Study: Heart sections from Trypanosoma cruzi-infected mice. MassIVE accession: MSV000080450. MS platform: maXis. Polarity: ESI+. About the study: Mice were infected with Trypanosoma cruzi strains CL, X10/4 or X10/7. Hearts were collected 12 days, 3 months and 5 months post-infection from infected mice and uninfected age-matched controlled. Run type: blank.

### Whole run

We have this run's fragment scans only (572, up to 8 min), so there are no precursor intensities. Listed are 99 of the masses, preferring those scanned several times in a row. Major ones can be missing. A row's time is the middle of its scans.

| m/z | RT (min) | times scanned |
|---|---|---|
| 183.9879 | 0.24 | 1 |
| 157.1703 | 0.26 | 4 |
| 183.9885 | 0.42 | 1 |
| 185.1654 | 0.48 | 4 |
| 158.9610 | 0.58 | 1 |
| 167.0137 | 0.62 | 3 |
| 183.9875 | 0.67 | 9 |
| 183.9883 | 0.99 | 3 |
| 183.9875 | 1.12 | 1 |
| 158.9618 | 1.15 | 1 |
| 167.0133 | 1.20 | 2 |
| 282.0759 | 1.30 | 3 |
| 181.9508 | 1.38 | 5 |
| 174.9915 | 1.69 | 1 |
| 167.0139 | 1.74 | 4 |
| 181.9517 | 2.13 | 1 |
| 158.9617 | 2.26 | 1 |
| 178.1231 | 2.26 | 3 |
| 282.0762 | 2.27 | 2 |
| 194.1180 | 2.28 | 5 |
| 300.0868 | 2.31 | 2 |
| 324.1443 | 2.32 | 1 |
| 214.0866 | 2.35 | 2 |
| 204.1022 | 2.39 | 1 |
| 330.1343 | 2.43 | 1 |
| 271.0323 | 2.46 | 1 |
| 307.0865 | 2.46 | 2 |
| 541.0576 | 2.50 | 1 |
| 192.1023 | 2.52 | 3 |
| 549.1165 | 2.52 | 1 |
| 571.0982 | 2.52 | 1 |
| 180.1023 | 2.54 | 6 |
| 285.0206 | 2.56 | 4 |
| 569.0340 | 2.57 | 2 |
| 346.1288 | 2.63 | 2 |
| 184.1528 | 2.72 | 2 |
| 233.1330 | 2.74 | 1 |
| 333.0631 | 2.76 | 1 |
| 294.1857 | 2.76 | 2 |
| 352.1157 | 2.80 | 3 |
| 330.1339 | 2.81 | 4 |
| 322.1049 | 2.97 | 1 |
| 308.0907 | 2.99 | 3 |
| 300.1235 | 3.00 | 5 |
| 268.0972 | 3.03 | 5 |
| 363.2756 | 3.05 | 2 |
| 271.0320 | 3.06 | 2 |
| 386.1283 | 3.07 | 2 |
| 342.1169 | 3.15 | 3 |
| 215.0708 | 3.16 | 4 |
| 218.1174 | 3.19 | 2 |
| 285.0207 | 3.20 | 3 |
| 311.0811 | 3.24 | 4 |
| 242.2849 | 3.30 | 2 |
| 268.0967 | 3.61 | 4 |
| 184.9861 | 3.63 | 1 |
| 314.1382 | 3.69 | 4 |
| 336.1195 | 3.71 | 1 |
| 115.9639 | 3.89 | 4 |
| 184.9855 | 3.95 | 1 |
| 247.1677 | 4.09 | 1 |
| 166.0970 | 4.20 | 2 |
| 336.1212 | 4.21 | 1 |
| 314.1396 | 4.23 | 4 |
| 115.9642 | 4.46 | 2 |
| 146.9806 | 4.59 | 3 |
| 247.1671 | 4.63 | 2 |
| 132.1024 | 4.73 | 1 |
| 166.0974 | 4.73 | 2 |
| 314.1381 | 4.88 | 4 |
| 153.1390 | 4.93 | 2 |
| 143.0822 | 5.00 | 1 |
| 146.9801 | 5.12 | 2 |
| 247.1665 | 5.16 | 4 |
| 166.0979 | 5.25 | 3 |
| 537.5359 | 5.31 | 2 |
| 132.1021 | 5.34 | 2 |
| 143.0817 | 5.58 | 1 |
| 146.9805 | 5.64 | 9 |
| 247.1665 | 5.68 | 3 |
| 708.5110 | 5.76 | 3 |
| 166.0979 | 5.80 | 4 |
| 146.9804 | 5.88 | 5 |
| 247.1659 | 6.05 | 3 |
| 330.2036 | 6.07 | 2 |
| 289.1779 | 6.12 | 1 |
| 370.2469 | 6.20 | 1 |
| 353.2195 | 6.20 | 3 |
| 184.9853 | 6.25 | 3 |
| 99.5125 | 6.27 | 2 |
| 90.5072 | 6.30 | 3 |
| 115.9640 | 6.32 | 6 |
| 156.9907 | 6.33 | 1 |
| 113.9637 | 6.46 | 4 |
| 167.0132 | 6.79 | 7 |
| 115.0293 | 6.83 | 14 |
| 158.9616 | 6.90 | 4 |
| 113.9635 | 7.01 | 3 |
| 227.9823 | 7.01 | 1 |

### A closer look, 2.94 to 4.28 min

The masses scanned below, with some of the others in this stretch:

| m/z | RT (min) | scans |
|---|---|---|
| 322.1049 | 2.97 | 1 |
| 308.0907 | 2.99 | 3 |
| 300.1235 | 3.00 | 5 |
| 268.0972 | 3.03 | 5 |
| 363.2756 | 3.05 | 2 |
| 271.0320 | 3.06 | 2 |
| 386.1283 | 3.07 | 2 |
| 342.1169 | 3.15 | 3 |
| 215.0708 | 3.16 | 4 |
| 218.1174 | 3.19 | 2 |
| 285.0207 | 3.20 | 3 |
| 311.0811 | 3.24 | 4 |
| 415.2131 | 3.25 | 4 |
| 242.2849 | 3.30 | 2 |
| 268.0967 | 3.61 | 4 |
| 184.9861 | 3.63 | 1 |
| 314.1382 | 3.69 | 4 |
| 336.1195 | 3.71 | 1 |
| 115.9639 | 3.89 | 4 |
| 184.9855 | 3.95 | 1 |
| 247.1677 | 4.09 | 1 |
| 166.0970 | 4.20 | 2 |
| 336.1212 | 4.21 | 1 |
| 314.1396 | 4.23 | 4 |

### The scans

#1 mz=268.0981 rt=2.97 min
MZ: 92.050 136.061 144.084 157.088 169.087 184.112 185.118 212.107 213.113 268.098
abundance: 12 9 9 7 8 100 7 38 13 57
Ion formula C16H14NO3+; adduct and structure open. Estimated probability 0.97. Class: Coumarins and derivatives. A better scan would help confirm this.
Peak formulas, by exact mass:
92.050 C6H6N+
184.112 C13H14N+ loss of C3O3
212.107 C14H14NO+ loss of C2O2
268.098 C16H14NO3+ (precursor)

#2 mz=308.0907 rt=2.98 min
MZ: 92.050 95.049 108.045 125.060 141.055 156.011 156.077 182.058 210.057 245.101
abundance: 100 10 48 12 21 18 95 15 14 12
By mass alone: 92.050 C6H6N+. Candidate ion formulas, none certain: C10H18N3O6S+ 0.33.

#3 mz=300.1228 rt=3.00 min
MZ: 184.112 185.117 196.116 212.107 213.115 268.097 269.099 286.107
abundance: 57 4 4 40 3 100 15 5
Ion C17H18NO4+, likely [M+H]+ of C17H17NO4; structure open. Estimated probability 0.98. Class: Coumarins and derivatives.
Chance of each structure for C17H17NO4 [M+H]+:
0.20 COC(=O)c1cc2cc3c4c(c2oc1=O)CCCN4CCC3 (in silico)
0.80 something else
Peak formulas, by exact mass:
184.112 C13H14N+
212.107 C14H14NO+ loss of C3H4O3
268.097 C16H14NO3+ loss of CH4O
286.107 C16H16NO4+ loss of CH2

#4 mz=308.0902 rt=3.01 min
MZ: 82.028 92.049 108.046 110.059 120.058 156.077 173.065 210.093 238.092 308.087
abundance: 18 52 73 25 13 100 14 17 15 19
Tentatively Coumarin 343, O=C(O)c1cc2cc3c4c(c2oc1=O)CCCN4CCC3 (C16H15NO4, [M+Na]+). This ion alone may not settle the call. Estimated probability 0.66.
Peak formulas, by exact mass:
92.049 C6H6N+
108.046 C6H6NO+
156.077 C9H11NNa+
210.093 C14H12NO+ loss of C2H3NaO3
308.087 C16H15NNaO4+ (precursor)

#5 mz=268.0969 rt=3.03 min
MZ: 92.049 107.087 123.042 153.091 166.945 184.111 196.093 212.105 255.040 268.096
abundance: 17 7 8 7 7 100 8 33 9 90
Tentative composition C16H14NO3+. Estimated probability 0.69.
Peak formulas, by exact mass:
92.049 C6H6N+
184.111 C13H14N+ loss of C3O3
212.105 C14H14NO+ loss of C2O2
268.096 C16H14NO3+ (precursor)

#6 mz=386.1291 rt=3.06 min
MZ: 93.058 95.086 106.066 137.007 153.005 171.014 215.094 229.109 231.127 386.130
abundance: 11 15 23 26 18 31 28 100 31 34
Ion C18H20N5O3S+, likely [M+H]+ of C18H19N5O3S; structure open. A better scan would help confirm this. Estimated probability 0.75.
Chance of each structure for C18H19N5O3S [M+H]+:
0.13 COc1ccc(C)c(Nc2nccnc2NS(=O)(=O)c2cccc(N)c2)c1
0.87 something else
Peak formulas, by exact mass:
95.086 C7H11+
106.066 C7H8N+
137.007 C7H5OS+
153.005 C4HN4O3+
229.109 C12H13N4O+
386.130 C18H20N5O3S+ (precursor)

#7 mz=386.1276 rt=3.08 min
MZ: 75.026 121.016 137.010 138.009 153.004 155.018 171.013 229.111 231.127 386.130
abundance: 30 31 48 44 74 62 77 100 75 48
Ion C18H20N5O3S+, likely [M+H]+ of C18H19N5O3S; structure open. A better scan would help confirm this. Estimated probability 0.75.
Chance of each structure for C18H19N5O3S [M+H]+:
0.13 COc1ccc(C)c(Nc2nccnc2NS(=O)(=O)c2cccc(N)c2)c1
0.87 something else
Peak formulas, by exact mass:
75.026 C3H7S+
137.010 C4HN4O2+
153.004 C4HN4O3+
386.130 C18H20N5O3S+ (precursor)

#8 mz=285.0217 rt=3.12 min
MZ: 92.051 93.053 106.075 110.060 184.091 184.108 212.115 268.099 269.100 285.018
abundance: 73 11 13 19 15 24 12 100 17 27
Tentative composition C10H10ClN4O2S+. Some main peaks are unassigned, so the spectrum may be mixed.

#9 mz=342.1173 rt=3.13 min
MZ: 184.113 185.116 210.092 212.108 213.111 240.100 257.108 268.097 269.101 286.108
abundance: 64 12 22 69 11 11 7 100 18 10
Candidate ion formulas, none certain: C15H20NO8+ 0.52. Assuming C15H20NO8+: assigned ions: 212.108 C14H14NO+, 210.092 C14H12NO+, 184.113 C13H14N+.

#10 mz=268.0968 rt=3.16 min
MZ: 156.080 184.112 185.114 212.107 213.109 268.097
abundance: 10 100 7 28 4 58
Ion formula C16H14NO3+; adduct and structure open. Estimated probability 0.99. Class: Coumarins and derivatives.
Peak formulas, by exact mass:
156.080 C11H10N+
184.112 C13H14N+ loss of C3O3
212.107 C14H14NO+ loss of C2O2
268.097 C16H14NO3+ (precursor)

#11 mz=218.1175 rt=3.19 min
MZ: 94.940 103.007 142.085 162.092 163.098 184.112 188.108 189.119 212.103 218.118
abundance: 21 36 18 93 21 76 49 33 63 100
Ion C13H16NO2+, likely [M+H]+ of C13H15NO2; structure open.

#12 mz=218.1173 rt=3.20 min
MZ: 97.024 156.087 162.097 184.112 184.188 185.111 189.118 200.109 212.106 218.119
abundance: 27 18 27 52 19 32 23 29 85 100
Ion formula C13H16NO2+; adduct and structure open. A better scan would help confirm this. Some main peaks are unassigned, so the spectrum may be mixed.

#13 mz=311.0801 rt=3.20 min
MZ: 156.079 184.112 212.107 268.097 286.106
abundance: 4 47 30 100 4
Tentative composition C12H15N4O4S+. Some main peaks are unassigned, so the spectrum may be mixed.

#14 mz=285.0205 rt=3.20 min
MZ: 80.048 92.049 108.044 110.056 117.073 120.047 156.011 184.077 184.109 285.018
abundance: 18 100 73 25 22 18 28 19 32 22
Tentatively Sulfachloropyridazine, Nc1ccc(S(=O)(=O)Nc2ccc(Cl)nn2)cc1 or a related isomer (C10H9ClN4O2S, [M+H]+).

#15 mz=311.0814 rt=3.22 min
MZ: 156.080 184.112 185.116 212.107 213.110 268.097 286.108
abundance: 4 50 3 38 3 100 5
Tentative composition C12H15N4O4S+. Some main peaks are unassigned, so the spectrum may be mixed.

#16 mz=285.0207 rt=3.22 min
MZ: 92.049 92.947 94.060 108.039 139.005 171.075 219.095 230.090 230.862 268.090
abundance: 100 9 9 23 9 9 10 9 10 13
[M+H]+ of C10H9ClN4O2S; probably Sulfachloropyridazine, Nc1ccc(S(=O)(=O)Nc2ccc(Cl)nn2)cc1 or a near isomer. Estimated probability 0.74. Class: Benzene and substituted derivatives.
Peak formulas, by exact mass:
92.049 C6H6N+
139.005 C6H4ClN2+

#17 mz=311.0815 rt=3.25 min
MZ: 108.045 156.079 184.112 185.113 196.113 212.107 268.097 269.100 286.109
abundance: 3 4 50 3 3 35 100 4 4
Tentative composition C12H15N4O4S+. Some main peaks are unassigned, so the spectrum may be mixed.

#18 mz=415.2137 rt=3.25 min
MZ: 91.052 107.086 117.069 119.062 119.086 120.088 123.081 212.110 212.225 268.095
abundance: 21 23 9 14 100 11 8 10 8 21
Tentative composition C24H31O6+. Estimated probability 0.81.
Peak formulas, by exact mass:
107.086 C8H11+
117.069 C9H9+
119.086 C9H11+
123.081 C8H11O+

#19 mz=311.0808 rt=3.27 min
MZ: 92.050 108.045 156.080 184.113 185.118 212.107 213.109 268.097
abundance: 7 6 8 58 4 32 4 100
Tentative composition C12H15N4O4S+. Some main peaks are unassigned, so the spectrum may be mixed.

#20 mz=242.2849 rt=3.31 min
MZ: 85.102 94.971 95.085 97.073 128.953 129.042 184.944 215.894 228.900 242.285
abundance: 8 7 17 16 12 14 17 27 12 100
Tentative composition C16H36N+.

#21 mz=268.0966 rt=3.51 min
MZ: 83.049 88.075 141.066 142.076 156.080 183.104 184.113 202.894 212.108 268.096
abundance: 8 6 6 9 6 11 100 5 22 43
Tentative composition C16H14NO3+. Estimated probability 0.55.
Chance of each structure for C16H15NO4 [M+H-H2O]+:
0.49 Coumarin 343, O=C(O)c1cc2cc3c4c(c2oc1=O)CCCN4CCC3
0.51 something else
Peak formulas, by exact mass:
83.049 C5H7O+
156.080 C11H10N+
184.113 C13H14N+ loss of C3O3
212.108 C14H14NO+ loss of C2O2
268.096 C16H14NO3+ (precursor)

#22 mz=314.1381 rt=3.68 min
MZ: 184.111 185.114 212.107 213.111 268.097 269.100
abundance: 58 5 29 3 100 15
Tentatively Coumarin 314, CCOC(=O)c1cc2cc3c4c(c2oc1=O)CCCN4CCC3 (C18H19NO4, [M+H]+). Estimated probability 0.52. Class: Coumarins and derivatives.
Chance of each structure for C18H19NO4 [M+H]+:
0.52 Coumarin 314, CCOC(=O)c1cc2cc3c4c(c2oc1=O)CCCN4CCC3
0.48 something else
Peak formulas, by exact mass:
184.111 C13H14N+
212.107 C14H14NO+
268.097 C16H14NO3+ loss of C2H6O

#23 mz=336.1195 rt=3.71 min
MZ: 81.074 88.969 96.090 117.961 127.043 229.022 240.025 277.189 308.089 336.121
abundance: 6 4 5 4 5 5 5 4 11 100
Appears at about the same time as scan 22, and together they fit one molecule, C18H19NO4, as [M+H]+ there and [M+Na]+ here. That would make the ion C18H19NNaO4+.

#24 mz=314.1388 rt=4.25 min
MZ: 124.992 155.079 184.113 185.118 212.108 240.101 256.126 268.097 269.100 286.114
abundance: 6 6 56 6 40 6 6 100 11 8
Coumarin 314, CCOC(=O)c1cc2cc3c4c(c2oc1=O)CCCN4CCC3 or a close isomer (C18H19NO4, [M+H]+). Estimated probability 0.91. Class: Coumarins and derivatives.
Chance of each structure for C18H19NO4 [M+H]+:
0.46 Coumarin 314, CCOC(=O)c1cc2cc3c4c(c2oc1=O)CCCN4CCC3
0.54 something else
Peak formulas, by exact mass:
184.113 C13H14N+
212.108 C14H14NO+
240.101 C15H14NO2+ loss of C3H6O2
268.097 C16H14NO3+ loss of C2H6O

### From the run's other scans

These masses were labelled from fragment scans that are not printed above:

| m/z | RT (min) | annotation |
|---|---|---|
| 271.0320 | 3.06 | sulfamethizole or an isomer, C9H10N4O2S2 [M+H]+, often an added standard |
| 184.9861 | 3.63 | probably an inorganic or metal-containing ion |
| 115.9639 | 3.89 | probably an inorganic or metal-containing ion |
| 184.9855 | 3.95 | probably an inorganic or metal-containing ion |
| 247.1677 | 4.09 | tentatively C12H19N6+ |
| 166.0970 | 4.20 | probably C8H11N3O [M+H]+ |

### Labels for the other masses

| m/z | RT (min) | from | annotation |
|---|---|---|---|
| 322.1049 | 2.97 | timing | probably [M+Na]+ of the molecule that gives 300.1235 (C17H17NO4) |
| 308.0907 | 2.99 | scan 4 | tentatively Coumarin 343, C16H15NO4 [M+Na]+, usually a lab contaminant |
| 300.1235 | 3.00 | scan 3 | probably C17H17NO4 [M+H]+ |
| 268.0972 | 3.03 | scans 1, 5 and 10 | probably C16H14NO3+ |
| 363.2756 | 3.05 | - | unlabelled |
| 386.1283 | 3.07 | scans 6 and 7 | probably C18H19N5O3S [M+H]+ |
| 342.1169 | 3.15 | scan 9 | unlabelled |
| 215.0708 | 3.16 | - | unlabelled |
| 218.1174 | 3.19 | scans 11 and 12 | probably C13H15NO2 [M+H]+ |
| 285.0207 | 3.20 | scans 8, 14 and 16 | likely Sulfachloropyridazine or an isomer, C10H9ClN4O2S [M+H]+, often an added standard |
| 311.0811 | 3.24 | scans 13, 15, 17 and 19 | tentatively C12H15N4O4S+ (the spectrum may be mixed) |
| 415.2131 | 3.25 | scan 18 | tentatively C24H31O6+ |
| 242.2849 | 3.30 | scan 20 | tentatively C16H36N+ |
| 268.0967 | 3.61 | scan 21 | tentatively C16H14NO3+ |
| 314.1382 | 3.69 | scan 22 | tentatively Coumarin 314, C18H19NO4 [M+H]+, usually a lab contaminant |
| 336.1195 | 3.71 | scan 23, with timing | probably [M+Na]+ of the molecule that gives 314.1382 (tentatively Coumarin 314), usually a lab contaminant |
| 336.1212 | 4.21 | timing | probably [M+Na]+ of the molecule that gives 314.1396 (Coumarin 314 or an isomer), usually a lab contaminant |
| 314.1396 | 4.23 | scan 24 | Coumarin 314 or an isomer, C18H19NO4 [M+H]+, usually a lab contaminant |

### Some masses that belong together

- At 3.00 min, 2 masses probably come from one molecule, C17H17NO4: 300.1235 [M+H]+ and 322.1049 [M+Na]+.
- At 3.69 min, 2 masses probably come from one molecule, tentatively Coumarin 314 (C18H19NO4), usually a lab contaminant: 314.1382 [M+H]+ and 336.1195 [M+Na]+.
- At 4.23 min, 2 masses probably come from one molecule, Coumarin 314 or an isomer (C18H19NO4), usually a lab contaminant: 314.1396 [M+H]+ and 336.1212 [M+Na]+.